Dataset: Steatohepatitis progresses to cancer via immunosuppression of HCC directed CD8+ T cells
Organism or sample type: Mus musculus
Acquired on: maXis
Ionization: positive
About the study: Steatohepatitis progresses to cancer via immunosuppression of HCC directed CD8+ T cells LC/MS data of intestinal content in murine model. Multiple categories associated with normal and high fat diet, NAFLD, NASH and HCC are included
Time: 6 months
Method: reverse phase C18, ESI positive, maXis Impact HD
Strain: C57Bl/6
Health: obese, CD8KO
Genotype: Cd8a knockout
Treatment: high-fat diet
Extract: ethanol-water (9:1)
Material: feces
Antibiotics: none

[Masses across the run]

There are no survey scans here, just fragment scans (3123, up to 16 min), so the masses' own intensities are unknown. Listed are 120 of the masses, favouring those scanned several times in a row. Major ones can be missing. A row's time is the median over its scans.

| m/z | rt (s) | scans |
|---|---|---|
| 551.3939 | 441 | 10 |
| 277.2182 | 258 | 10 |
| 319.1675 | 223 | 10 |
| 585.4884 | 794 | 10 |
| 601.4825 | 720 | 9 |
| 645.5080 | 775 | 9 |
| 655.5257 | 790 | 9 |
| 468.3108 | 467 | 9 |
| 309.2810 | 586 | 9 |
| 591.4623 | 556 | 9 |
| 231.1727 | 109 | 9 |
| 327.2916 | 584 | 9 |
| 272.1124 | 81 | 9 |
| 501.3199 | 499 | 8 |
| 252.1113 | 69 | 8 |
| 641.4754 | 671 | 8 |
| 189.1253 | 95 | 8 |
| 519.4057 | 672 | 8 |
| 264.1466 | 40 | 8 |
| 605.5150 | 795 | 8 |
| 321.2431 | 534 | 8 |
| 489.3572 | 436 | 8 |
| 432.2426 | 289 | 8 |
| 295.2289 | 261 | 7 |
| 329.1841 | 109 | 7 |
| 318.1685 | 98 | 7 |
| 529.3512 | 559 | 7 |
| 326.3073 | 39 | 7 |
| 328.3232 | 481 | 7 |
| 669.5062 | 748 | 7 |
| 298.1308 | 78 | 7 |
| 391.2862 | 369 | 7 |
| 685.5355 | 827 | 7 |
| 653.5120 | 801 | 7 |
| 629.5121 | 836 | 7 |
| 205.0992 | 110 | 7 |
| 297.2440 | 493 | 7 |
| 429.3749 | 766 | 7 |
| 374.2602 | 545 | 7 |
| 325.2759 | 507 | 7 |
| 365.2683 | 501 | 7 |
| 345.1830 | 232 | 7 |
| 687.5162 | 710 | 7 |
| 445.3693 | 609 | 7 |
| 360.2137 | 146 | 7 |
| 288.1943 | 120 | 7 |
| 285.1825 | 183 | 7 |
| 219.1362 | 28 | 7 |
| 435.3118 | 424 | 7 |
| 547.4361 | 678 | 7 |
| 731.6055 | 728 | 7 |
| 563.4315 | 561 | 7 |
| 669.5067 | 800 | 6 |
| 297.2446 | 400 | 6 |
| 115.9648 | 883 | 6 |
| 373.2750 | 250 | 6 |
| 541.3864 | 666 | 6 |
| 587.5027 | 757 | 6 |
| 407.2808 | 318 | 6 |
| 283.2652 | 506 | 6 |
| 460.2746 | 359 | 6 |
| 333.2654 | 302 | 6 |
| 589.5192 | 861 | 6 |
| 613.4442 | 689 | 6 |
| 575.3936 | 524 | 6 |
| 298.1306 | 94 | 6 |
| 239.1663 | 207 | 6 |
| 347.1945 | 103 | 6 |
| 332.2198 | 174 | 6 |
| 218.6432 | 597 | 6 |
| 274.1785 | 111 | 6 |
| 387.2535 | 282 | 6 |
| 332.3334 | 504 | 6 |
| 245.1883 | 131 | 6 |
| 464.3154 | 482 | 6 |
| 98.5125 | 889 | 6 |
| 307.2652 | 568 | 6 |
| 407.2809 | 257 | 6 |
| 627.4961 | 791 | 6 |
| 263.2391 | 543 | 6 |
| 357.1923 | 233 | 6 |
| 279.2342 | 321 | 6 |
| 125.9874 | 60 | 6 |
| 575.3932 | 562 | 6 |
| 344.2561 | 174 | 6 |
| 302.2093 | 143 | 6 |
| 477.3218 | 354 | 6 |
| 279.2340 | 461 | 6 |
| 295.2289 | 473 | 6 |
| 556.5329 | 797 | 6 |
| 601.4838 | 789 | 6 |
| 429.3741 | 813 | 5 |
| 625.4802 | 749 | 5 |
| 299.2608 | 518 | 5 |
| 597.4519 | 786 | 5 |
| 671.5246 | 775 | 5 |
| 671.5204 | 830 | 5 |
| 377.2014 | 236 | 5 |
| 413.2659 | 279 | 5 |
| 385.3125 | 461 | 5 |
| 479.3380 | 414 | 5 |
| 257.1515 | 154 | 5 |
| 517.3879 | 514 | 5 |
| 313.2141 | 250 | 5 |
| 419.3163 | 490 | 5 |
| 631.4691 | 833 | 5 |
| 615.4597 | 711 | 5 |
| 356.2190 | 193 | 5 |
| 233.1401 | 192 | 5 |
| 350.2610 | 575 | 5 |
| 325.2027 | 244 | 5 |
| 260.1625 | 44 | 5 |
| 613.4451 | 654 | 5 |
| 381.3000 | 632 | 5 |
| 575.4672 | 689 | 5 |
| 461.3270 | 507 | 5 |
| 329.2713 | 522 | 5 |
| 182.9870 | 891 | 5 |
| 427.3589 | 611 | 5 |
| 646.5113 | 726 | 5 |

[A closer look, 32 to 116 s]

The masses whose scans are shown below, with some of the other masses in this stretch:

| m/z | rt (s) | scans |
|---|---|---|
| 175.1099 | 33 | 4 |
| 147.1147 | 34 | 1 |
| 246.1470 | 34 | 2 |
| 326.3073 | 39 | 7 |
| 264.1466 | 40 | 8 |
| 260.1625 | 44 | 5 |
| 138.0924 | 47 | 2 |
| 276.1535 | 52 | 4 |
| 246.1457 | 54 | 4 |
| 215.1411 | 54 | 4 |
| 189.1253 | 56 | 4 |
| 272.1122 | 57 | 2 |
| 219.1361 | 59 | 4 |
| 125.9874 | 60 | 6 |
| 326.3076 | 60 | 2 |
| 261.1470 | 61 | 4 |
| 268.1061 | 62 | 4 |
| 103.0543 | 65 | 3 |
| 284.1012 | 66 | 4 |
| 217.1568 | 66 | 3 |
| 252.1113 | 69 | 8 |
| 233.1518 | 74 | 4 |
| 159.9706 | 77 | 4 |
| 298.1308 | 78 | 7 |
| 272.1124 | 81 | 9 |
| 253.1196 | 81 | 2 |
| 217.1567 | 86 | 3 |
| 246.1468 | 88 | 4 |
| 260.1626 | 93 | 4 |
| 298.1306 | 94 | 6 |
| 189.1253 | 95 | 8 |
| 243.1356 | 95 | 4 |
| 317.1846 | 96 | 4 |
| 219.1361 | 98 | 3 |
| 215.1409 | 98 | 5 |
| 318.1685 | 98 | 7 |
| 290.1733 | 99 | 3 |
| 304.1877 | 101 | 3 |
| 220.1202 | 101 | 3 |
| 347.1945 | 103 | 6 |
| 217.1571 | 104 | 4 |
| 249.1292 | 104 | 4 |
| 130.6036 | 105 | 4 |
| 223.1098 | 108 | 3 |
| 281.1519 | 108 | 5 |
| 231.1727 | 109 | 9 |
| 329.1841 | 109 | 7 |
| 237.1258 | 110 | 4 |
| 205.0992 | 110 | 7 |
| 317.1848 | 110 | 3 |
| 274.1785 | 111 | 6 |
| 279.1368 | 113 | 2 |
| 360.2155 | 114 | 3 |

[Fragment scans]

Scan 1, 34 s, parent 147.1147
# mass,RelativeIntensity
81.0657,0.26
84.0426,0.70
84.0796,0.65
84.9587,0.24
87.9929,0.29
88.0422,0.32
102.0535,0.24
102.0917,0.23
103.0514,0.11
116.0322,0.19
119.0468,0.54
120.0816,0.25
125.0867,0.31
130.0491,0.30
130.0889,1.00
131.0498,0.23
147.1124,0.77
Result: Best ion formula, uncertain: C6H15N2O2+.

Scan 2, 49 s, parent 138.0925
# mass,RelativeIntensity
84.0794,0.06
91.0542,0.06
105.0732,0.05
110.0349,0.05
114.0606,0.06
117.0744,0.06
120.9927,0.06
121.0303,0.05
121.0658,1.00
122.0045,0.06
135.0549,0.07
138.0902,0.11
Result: Best ion formula, uncertain: C8H12NO+. Estimated probability 0.79.
Assigned peaks: 91.0542 C7H7+ (loss of CH5NO); 121.0658 C8H9O+ (loss of NH3)

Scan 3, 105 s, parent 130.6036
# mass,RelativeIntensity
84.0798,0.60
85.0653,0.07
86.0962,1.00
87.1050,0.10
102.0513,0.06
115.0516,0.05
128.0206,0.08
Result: Unknown.

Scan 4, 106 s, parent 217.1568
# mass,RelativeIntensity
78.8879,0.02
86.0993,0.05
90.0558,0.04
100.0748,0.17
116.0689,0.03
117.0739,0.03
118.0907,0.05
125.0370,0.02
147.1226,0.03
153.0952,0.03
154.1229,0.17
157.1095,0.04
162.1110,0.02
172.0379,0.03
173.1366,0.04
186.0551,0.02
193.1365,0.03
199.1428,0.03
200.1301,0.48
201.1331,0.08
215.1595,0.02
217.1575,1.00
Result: Ion C10H21N2O3+, likely [M+H]+ of C10H20N2O3; structure open. Estimated probability 0.85. Class: Carboxylic acids and derivatives. A better scan would help confirm this.
Chance of each structure for C10H20N2O3 [M+H]+: 0.27 2-(5-aminopentanoylamino)-3-methylbutanoic acid, CC(C)C(NC(=O)CCCCN)C(=O)O; 0.73 none of these
Assigned peaks: 90.0558 C3H8NO2+; 100.0748 C5H10NO+; 154.1229 C9H16NO+ (loss of CH5NO2); 200.1301 C10H18NO3+ (loss of NH3); 217.1575 precursor

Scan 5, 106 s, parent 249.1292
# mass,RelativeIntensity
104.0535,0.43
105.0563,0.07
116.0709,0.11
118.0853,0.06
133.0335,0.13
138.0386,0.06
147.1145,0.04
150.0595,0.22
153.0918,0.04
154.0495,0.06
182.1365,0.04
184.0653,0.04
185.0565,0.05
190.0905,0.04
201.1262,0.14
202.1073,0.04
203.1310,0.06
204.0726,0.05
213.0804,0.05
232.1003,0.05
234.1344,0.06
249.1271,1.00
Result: [M+H]+ of C10H20N2O3S; a weak lead is met-val, CSCCC(N)C(=O)NC(C(=O)O)C(C)C or something close to it. Estimated probability 0.55. Class: Carboxylic acids and derivatives. A better scan would help confirm this.
Chance of each structure for C10H20N2O3S [M+H]+: 0.36 met-val, CSCCC(N)C(=O)NC(C(=O)O)C(C)C; 0.64 none of these
Assigned peaks: 104.0535 C4H10NS+; 116.0709 C5H10NO2+; 118.0853 C5H12NO2+; 133.0335 C5H9O2S+; 138.0386 C7H8NS+; 147.1145 C6H15N2O2+; 150.0595 C5H12NO2S+ (loss of C5H9NO); 153.0918 C9H13O2+; 190.0905 C8H16NO2S+ (loss of C2H5NO); 201.1262 C9H17N2O3+ (loss of CH4S); 232.1003 C10H18NO3S+ (loss of NH3); 249.1271 precursor

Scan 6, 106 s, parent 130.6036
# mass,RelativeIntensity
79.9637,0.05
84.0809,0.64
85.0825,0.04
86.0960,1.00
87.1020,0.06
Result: Unassigned.

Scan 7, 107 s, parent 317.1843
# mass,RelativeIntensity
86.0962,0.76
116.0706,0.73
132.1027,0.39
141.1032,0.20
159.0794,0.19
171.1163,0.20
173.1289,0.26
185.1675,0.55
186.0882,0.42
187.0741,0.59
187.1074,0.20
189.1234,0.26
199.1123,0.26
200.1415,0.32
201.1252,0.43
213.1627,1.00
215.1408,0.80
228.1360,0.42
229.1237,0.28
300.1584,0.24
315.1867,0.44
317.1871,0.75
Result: Tentative formulas, best first: C18H25N2O3+ 0.37; C13H25N4O5+ 0.35. Losses from the precursor: NH3 to 300.1584. Small ions: 116.0706 C5H10NO2+, 86.0962 C5H12N+.

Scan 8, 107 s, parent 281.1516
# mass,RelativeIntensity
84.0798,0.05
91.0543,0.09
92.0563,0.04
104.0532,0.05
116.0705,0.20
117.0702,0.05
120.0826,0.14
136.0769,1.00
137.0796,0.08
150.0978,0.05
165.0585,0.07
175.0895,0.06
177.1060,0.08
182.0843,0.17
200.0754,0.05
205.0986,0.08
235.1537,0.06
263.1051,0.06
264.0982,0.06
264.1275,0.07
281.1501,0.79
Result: Ion C14H21N2O4+, likely [M+H]+ of C14H20N2O4; structure open. Estimated probability 0.95. Class: Carboxylic acids and derivatives.
Assigned peaks: 84.0798 C5H10N+; 91.0543 C7H7+; 116.0705 C5H10NO2+; 117.0702 C9H9+; 120.0826 C8H10N+; 136.0769 C8H10NO+; 205.0986 C11H13N2O2+ (loss of C3H8O2); 281.1501 precursor

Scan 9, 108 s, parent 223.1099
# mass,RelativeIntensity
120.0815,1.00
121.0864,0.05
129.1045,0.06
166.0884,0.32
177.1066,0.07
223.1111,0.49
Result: Likely Glycyl-phenylalanine, NCC(=O)NC(Cc1ccccc1)C(=O)O or a close isomer (C11H14N2O3, [M+H]+). Estimated probability 0.90. Class: Carboxylic acids and derivatives.
Assigned peaks: 120.0815 C8H10N+; 166.0884 C9H12NO2+ (loss of C2H3NO); 223.1111 precursor

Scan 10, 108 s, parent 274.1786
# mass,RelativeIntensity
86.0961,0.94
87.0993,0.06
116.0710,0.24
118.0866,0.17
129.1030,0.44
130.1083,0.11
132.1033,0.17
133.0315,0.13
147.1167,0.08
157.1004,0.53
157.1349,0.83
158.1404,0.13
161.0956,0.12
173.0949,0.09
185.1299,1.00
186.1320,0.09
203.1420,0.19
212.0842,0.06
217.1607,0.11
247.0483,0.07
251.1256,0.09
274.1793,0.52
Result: Best ion formula, uncertain: C12H24N3O4+. Estimated probability 0.58.
Chance of each structure for C12H23N3O4 [M+H]+: 0.20 Ala-Leu-Ala, CC(C)CC(NC(=O)C(C)N)C(=O)NC(C)C(=O)O; 0.10 Leu-Ala-Ala, CC(C)CC(N)C(=O)NC(C)C(=O)NC(C)C(=O)O; 0.08 Ile-Ala-Ala, CCC(C)C(N)C(=O)NC(C)C(=O)NC(C)C(=O)O; 0.08 Ala-Ile-Ala, CCC(C)C(NC(=O)C(C)N)C(=O)NC(C)C(=O)O; 0.04 Ala-Ala-Ile, CCC(C)C(NC(=O)C(C)NC(=O)C(C)N)C(=O)O; 0.50 none of these
Assigned peaks: 86.0961 C5H12N+; 116.0710 C5H10NO2+; 118.0866 C5H12NO2+; 129.1030 C6H13N2O+; 132.1033 C6H14NO2+; 147.1167 C11H15+; 157.1349 C8H17N2O+; 185.1299 C9H17N2O2+ (loss of C3H7NO2); 274.1793 precursor

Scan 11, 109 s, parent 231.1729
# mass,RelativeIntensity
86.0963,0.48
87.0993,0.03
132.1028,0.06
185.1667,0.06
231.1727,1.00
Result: [M+H]+ of C11H22N2O3; a weak lead is H-Ile-Val-OH, CCC(C)C(N)C(=O)NC(C(=O)O)C(C)C or something close to it. Estimated probability 0.50. Class: Carboxylic acids and derivatives.
Assigned peaks: 86.0963 C5H12N+; 132.1028 C6H14NO2+ (loss of C5H9NO); 185.1667 C10H21N2O+ (loss of CH2O2); 231.1727 precursor

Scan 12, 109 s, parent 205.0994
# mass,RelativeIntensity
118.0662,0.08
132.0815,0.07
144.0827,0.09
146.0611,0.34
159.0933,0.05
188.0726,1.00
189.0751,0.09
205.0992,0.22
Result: Likely Tryptophan, NC(Cc1c[nH]c2ccccc12)C(=O)O (C11H12N2O2, [M+H]+). Estimated probability 0.84. Class: Indoles and derivatives.
Chance of each structure for C11H12N2O2 [M+H]+: 0.84 Tryptophan, NC(Cc1c[nH]c2ccccc12)C(=O)O; 0.16 none of these
Assigned peaks: 118.0662 C8H8N+ (loss of C3H5NO2); 132.0815 C9H10N+ (loss of C2H3NO2); 144.0827 C10H10N+ (loss of CH3NO2); 146.0611 C9H8NO+ (loss of C2H5NO); 159.0933 C10H11N2+ tryptophan immonium; 188.0726 C11H10NO2+ (loss of NH3); 205.0992 precursor

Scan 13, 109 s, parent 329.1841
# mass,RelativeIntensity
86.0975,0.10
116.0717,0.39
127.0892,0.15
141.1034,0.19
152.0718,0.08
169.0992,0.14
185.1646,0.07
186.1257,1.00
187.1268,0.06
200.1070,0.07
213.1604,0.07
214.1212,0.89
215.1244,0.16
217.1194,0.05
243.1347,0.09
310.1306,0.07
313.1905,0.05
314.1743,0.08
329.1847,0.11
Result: [M+H]+ of C14H24N4O5; a weak lead is Asn-Val-Pro, CC(C)C(NC(=O)C(N)CC(N)=O)C(=O)N1CCCC1C(=O)O or something close to it. Estimated probability 0.51.
Chance of each structure for C14H24N4O5 [M+H]+: 0.43 Asn-Val-Pro, CC(C)C(NC(=O)C(N)CC(N)=O)C(=O)N1CCCC1C(=O)O; 0.57 none of these
Assigned peaks: 86.0975 C5H12N+; 116.0717 C5H10NO2+; 141.1034 C7H13N2O+; 152.0718 C8H10NO2+; 169.0992 C8H13N2O2+; 185.1646 C10H21N2O+; 186.1257 C8H16N3O2+; 200.1070 C13H14NO+; 213.1604 C11H21N2O2+; 217.1194 C9H17N2O4+; 243.1347 C11H19N2O4+ (loss of C3H6N2O); 329.1847 precursor

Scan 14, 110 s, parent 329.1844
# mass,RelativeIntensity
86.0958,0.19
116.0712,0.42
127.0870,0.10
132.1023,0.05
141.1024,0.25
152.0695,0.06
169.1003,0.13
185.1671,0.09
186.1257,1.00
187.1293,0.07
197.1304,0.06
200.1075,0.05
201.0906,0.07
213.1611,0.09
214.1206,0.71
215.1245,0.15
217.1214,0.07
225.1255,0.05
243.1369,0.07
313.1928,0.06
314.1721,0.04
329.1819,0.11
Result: [M+H]+ of C14H24N4O5; a weak lead is Asn-Val-Pro, CC(C)C(NC(=O)C(N)CC(N)=O)C(=O)N1CCCC1C(=O)O or something close to it. Estimated probability 0.51.
Chance of each structure for C14H24N4O5 [M+H]+: 0.43 Asn-Val-Pro, CC(C)C(NC(=O)C(N)CC(N)=O)C(=O)N1CCCC1C(=O)O; 0.57 none of these
Assigned peaks: 86.0958 C5H12N+; 116.0712 C5H10NO2+; 127.0870 C6H11N2O+; 132.1023 C6H14NO2+; 141.1024 C7H13N2O+; 185.1671 C10H21N2O+; 186.1257 C8H16N3O2+; 197.1304 C10H17N2O2+; 200.1075 C13H14NO+; 213.1611 C11H21N2O2+; 214.1206 C9H16N3O3+; 225.1255 C11H17N2O3+; 243.1369 C11H19N2O4+ (loss of C3H6N2O); 329.1819 precursor

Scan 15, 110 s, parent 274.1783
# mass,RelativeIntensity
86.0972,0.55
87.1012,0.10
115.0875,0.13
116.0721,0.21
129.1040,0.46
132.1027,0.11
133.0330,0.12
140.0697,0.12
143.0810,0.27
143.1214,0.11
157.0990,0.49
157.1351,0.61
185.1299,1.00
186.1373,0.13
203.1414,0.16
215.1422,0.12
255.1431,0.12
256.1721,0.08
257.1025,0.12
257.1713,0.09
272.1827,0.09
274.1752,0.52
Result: Best ion formula, uncertain: C12H24N3O4+. Estimated probability 0.58.
Chance of each structure for C12H23N3O4 [M+H]+: 0.14 Ala-Leu-Ala, CC(C)CC(NC(=O)C(C)N)C(=O)NC(C)C(=O)O; 0.09 Leu-Ala-Ala, CC(C)CC(N)C(=O)NC(C)C(=O)NC(C)C(=O)O; 0.08 Ala-Ile-Ala, CCC(C)C(NC(=O)C(C)N)C(=O)NC(C)C(=O)O; 0.08 Ala-Ala-Leu, CC(C)CC(NC(=O)C(C)NC(=O)C(C)N)C(=O)O; 0.08 Ile-Ala-Ala, CCC(C)C(N)C(=O)NC(C)C(=O)NC(C)C(=O)O; 0.53 none of these
Assigned peaks: 86.0972 C5H12N+; 115.0875 C5H11N2O+; 116.0721 C5H10NO2+; 129.1040 C6H13N2O+; 132.1027 C6H14NO2+; 143.0810 C6H11N2O2+; 157.0990 C7H13N2O2+; 157.1351 C8H17N2O+; 185.1299 C9H17N2O2+ (loss of C3H7NO2); 203.1414 C9H19N2O3+ (loss of C3H5NO); 215.1422 C10H19N2O3+ (loss of C2H5NO); 274.1752 precursor

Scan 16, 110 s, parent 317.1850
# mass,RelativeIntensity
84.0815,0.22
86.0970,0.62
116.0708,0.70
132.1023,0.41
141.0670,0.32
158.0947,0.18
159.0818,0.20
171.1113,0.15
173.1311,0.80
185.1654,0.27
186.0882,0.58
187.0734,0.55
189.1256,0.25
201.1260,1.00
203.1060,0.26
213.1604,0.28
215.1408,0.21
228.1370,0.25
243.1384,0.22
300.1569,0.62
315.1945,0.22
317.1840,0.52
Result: Best ion formula, uncertain: C13H25N4O5+. A better scan would help confirm this. Estimated probability 0.66.
Assigned peaks: 84.0815 C5H10N+; 86.0970 C5H12N+; 116.0708 C5H10NO2+; 132.1023 C6H14NO2+; 141.0670 C6H9N2O2+; 159.0818 C11H11O+; 185.1654 C10H21N2O+; 186.0882 C7H12N3O3+; 187.0734 C7H11N2O4+; 189.1256 C8H17N2O3+; 201.1260 C9H17N2O3+; 213.1604 C11H21N2O2+; 215.1408 C10H19N2O3+; 300.1569 C13H22N3O5+ (loss of NH3); 317.1840 precursor

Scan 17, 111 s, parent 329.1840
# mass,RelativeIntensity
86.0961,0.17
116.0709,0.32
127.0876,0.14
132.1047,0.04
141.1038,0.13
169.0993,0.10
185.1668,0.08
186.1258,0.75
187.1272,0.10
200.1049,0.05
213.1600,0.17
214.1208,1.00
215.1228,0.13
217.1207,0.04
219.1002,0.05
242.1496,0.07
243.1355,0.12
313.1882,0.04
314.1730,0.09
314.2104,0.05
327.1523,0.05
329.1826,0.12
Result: [M+H]+ of C14H24N4O5; a weak lead is Asn-Val-Pro, CC(C)C(NC(=O)C(N)CC(N)=O)C(=O)N1CCCC1C(=O)O or something close to it. Estimated probability 0.51.
Chance of each structure for C14H24N4O5 [M+H]+: 0.43 Asn-Val-Pro, CC(C)C(NC(=O)C(N)CC(N)=O)C(=O)N1CCCC1C(=O)O; 0.57 none of these
Assigned peaks: 86.0961 C5H12N+; 116.0709 C5H10NO2+; 127.0876 C6H11N2O+; 141.1038 C7H13N2O+; 169.0993 C8H13N2O2+; 185.1668 C10H21N2O+; 186.1258 C8H16N3O2+; 200.1049 C8H14N3O3+; 213.1600 C11H21N2O2+; 214.1208 C9H16N3O3+; 217.1207 C9H17N2O4+; 219.1002 C8H15N2O5+; 242.1496 C11H20N3O3+ (loss of C3H5NO2); 243.1355 C11H19N2O4+ (loss of C3H6N2O); 329.1826 precursor

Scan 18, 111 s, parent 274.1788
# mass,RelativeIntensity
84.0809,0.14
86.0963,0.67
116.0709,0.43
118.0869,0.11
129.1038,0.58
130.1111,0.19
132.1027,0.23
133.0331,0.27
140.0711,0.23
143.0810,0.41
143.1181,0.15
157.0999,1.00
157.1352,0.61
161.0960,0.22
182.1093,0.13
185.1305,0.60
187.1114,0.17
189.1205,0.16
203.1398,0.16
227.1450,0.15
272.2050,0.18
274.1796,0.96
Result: Ion C12H24N3O4+, likely [M+H]+ of C12H23N3O4; structure open. A better scan would help confirm this. Estimated probability 0.75.
Chance of each structure for C12H23N3O4 [M+H]+: 0.28 Ala-Ala-Leu, CC(C)CC(NC(=O)C(C)NC(=O)C(C)N)C(=O)O; 0.06 Ala-Ala-Ile, CCC(C)C(NC(=O)C(C)NC(=O)C(C)N)C(=O)O; 0.66 none of these
Assigned peaks: 84.0809 C5H10N+; 86.0963 C5H12N+; 116.0709 C5H10NO2+; 118.0869 C5H12NO2+; 129.1038 C6H13N2O+; 132.1027 C6H14NO2+; 140.0711 C7H10NO2+; 143.0810 C6H11N2O2+; 143.1181 C7H15N2O+; 157.1352 C8H17N2O+; 161.0960 C11H13O+; 185.1305 C9H17N2O2+ (loss of C3H7NO2); 203.1398 C9H19N2O3+ (loss of C3H5NO); 274.1796 precursor

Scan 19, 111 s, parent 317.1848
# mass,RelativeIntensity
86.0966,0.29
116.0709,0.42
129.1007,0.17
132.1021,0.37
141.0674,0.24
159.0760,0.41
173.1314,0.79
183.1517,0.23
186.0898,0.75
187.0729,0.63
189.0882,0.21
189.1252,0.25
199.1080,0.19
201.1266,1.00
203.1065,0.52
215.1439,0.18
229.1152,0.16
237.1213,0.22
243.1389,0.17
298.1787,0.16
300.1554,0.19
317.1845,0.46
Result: Small ions: 116.0709 C5H10NO2+, 86.0966 C5H12N+.

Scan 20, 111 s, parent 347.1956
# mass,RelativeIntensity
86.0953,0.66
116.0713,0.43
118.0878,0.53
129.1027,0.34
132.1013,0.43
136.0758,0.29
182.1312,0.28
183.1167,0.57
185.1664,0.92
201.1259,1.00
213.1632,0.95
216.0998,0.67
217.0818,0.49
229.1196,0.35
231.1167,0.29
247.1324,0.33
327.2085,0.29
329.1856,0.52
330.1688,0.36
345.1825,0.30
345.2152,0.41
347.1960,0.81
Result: Best ion formula, uncertain: C14H27N4O6+. A better scan would help confirm this. Estimated probability 0.62.
Assigned peaks: 86.0953 C5H12N+; 116.0713 C5H10NO2+; 118.0878 C5H12NO2+; 129.1027 C6H13N2O+; 136.0758 C8H10NO+; 185.1664 C10H21N2O+; 201.1259 C9H17N2O3+; 216.0998 C8H14N3O4+; 217.0818 C8H13N2O5+; 229.1196 C10H17N2O4+; 329.1856 C14H25N4O5+ (loss of H2O); 330.1688 C14H24N3O6+ (loss of NH3); 347.1960 precursor

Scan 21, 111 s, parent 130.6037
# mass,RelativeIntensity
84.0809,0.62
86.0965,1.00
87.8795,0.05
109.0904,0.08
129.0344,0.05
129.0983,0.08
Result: Unknown.

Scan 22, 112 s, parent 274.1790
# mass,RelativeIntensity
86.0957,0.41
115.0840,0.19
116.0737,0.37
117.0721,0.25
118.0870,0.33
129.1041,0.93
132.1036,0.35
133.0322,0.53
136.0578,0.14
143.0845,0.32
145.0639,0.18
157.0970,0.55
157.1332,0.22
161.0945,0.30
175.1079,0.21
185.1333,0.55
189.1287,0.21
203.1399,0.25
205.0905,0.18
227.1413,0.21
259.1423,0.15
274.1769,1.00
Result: Ion C12H24N3O4+, likely [M+H]+ of C12H23N3O4; structure open. A better scan would help confirm this. Estimated probability 0.79.
Chance of each structure for C12H23N3O4 [M+H]+: 0.28 Ala-Ala-Leu, CC(C)CC(NC(=O)C(C)NC(=O)C(C)N)C(=O)O; 0.06 Ala-Ala-Ile, CCC(C)C(NC(=O)C(C)NC(=O)C(C)N)C(=O)O; 0.66 none of these
Assigned peaks: 86.0957 C5H12N+; 117.0721 C9H9+; 118.0870 C5H12NO2+; 129.1041 C6H13N2O+; 132.1036 C6H14NO2+; 157.0970 C7H13N2O2+; 157.1332 C8H17N2O+; 161.0945 C6H13N2O3+; 175.1079 C7H15N2O3+ (loss of C5H9NO); 203.1399 C9H19N2O3+ (loss of C3H5NO); 227.1413 C11H19N2O3+ (loss of CH5NO); 274.1769 precursor

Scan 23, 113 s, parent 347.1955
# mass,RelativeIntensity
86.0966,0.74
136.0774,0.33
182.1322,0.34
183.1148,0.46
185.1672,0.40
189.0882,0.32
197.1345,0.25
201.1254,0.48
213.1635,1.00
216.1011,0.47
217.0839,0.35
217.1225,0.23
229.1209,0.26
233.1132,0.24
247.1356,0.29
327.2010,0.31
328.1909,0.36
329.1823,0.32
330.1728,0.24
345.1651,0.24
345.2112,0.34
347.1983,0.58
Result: Tentative formulas, best first: C19H27N2O4+ 0.52; C17H28N2NaO4+ 0.09. Top candidate: [M+H]+ of C19H26N2O4. Assuming C19H27N2O4+: fragments: 330.1728 C19H24NO4+, 247.1356 C15H19O3+, 229.1209 C10H17N2O4+, 217.1225 C14H17O2+, 216.1011 C13H14NO2+, 213.1635 C16H21+, 201.1254 C9H17N2O3+, 197.1345 C15H17+, 189.0882 C7H13N2O4+, 185.1672 C10H21N2O+, 183.1148 C9H15N2O2+, 136.0774 C8H10NO+, 86.0966 C5H12N+.

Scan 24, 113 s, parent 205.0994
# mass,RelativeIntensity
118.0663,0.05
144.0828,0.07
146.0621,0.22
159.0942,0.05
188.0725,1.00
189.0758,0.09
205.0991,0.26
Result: Likely Tryptophan, NC(Cc1c[nH]c2ccccc12)C(=O)O (C11H12N2O2, [M+H]+). Estimated probability 0.84. Class: Indoles and derivatives.
Chance of each structure for C11H12N2O2 [M+H]+: 0.84 Tryptophan, NC(Cc1c[nH]c2ccccc12)C(=O)O; 0.16 none of these
Assigned peaks: 118.0663 C8H8N+ (loss of C3H5NO2); 144.0828 C10H10N+ (loss of CH3NO2); 146.0621 C9H8NO+ (loss of C2H5NO); 188.0725 C11H10NO2+ (loss of NH3); 205.0991 precursor

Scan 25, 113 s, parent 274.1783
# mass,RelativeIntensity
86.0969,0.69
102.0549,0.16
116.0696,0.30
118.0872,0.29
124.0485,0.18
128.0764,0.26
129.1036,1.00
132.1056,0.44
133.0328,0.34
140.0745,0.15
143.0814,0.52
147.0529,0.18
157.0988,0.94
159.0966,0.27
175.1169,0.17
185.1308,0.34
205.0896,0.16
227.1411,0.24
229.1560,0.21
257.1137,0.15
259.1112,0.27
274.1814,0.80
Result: Losses from the precursor: CH3NO to 229.1560. Small ions: 118.0872 C5H12NO2+, 102.0549 C4H8NO2+, 86.0969 C5H12N+.

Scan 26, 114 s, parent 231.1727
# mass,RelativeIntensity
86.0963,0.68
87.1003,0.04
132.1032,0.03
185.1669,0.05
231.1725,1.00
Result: Ion C11H23N2O3+, likely [M+H]+ of C11H22N2O3; structure open. Estimated probability 1.00. Class: Carboxylic acids and derivatives.
Assigned peaks: 86.0963 C5H12N+; 132.1032 C6H14NO2+ (loss of C5H9NO); 185.1669 C10H21N2O+ (loss of CH2O2); 231.1725 precursor

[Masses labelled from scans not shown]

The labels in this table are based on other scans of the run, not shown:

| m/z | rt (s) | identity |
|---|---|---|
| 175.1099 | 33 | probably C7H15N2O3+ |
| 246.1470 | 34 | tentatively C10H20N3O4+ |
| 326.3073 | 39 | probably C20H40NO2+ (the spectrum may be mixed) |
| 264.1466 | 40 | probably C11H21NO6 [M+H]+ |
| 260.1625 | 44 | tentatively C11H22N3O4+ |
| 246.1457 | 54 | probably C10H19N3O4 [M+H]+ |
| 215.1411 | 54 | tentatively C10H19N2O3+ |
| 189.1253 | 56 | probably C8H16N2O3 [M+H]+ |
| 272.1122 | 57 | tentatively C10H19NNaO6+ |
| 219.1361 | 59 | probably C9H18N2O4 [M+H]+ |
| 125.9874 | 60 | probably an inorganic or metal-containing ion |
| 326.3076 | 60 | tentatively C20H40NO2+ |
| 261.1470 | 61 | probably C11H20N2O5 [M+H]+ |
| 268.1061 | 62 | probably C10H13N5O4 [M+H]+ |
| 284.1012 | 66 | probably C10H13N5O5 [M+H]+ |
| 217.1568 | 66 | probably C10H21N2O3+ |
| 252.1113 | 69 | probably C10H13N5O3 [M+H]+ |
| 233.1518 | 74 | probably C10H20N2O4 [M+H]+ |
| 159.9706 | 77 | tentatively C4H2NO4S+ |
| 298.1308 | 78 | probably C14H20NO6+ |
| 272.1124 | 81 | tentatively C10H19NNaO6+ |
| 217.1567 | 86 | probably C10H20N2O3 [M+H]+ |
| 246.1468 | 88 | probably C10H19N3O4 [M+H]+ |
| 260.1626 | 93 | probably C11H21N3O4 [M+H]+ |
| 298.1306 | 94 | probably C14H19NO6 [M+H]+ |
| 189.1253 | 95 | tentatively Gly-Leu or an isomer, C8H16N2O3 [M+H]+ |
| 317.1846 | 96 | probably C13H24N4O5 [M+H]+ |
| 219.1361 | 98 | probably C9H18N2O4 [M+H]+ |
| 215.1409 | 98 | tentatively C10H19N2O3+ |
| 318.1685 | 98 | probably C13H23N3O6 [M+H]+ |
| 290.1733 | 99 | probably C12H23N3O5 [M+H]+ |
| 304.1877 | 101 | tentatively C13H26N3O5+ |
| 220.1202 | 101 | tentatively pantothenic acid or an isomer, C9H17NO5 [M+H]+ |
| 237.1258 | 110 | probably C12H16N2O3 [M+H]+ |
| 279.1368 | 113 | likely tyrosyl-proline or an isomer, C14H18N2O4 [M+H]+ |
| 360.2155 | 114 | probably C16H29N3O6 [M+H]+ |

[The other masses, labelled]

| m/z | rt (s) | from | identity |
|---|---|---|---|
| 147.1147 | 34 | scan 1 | tentatively C6H15N2O2+ |
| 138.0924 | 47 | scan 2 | tentatively C8H12NO+ |
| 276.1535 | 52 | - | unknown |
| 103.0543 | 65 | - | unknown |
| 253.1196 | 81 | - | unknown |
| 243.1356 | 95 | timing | probably [M+H-NH3]+ of the molecule that gives 260.1626 (C11H21N3O4) |
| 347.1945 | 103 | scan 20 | tentatively C14H27N4O6+ |
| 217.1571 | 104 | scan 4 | probably C10H20N2O3 [M+H]+ |
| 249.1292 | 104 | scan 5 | tentatively met-val or an isomer, C10H20N2O3S [M+H]+ |
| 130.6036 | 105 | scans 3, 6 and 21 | unknown |
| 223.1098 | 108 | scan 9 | likely Glycyl-phenylalanine or an isomer, C11H14N2O3 [M+H]+ |
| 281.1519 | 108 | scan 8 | probably C14H20N2O4 [M+H]+ |
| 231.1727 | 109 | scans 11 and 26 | tentatively H-Ile-Val-OH or an isomer, C11H22N2O3 [M+H]+ |
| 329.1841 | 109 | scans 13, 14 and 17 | tentatively Asn-Val-Pro or an isomer, C14H24N4O5 [M+H]+ |
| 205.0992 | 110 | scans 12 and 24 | likely Tryptophan, C11H12N2O2 [M+H]+ |
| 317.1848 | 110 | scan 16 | tentatively C13H25N4O5+ |
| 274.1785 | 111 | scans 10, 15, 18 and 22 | probably C12H23N3O4 [M+H]+ |

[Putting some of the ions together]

- At 93 s, 2 masses probably come from one molecule, C11H21N3O4: 260.1626 [M+H]+ and 243.1356 [M+H-NH3]+.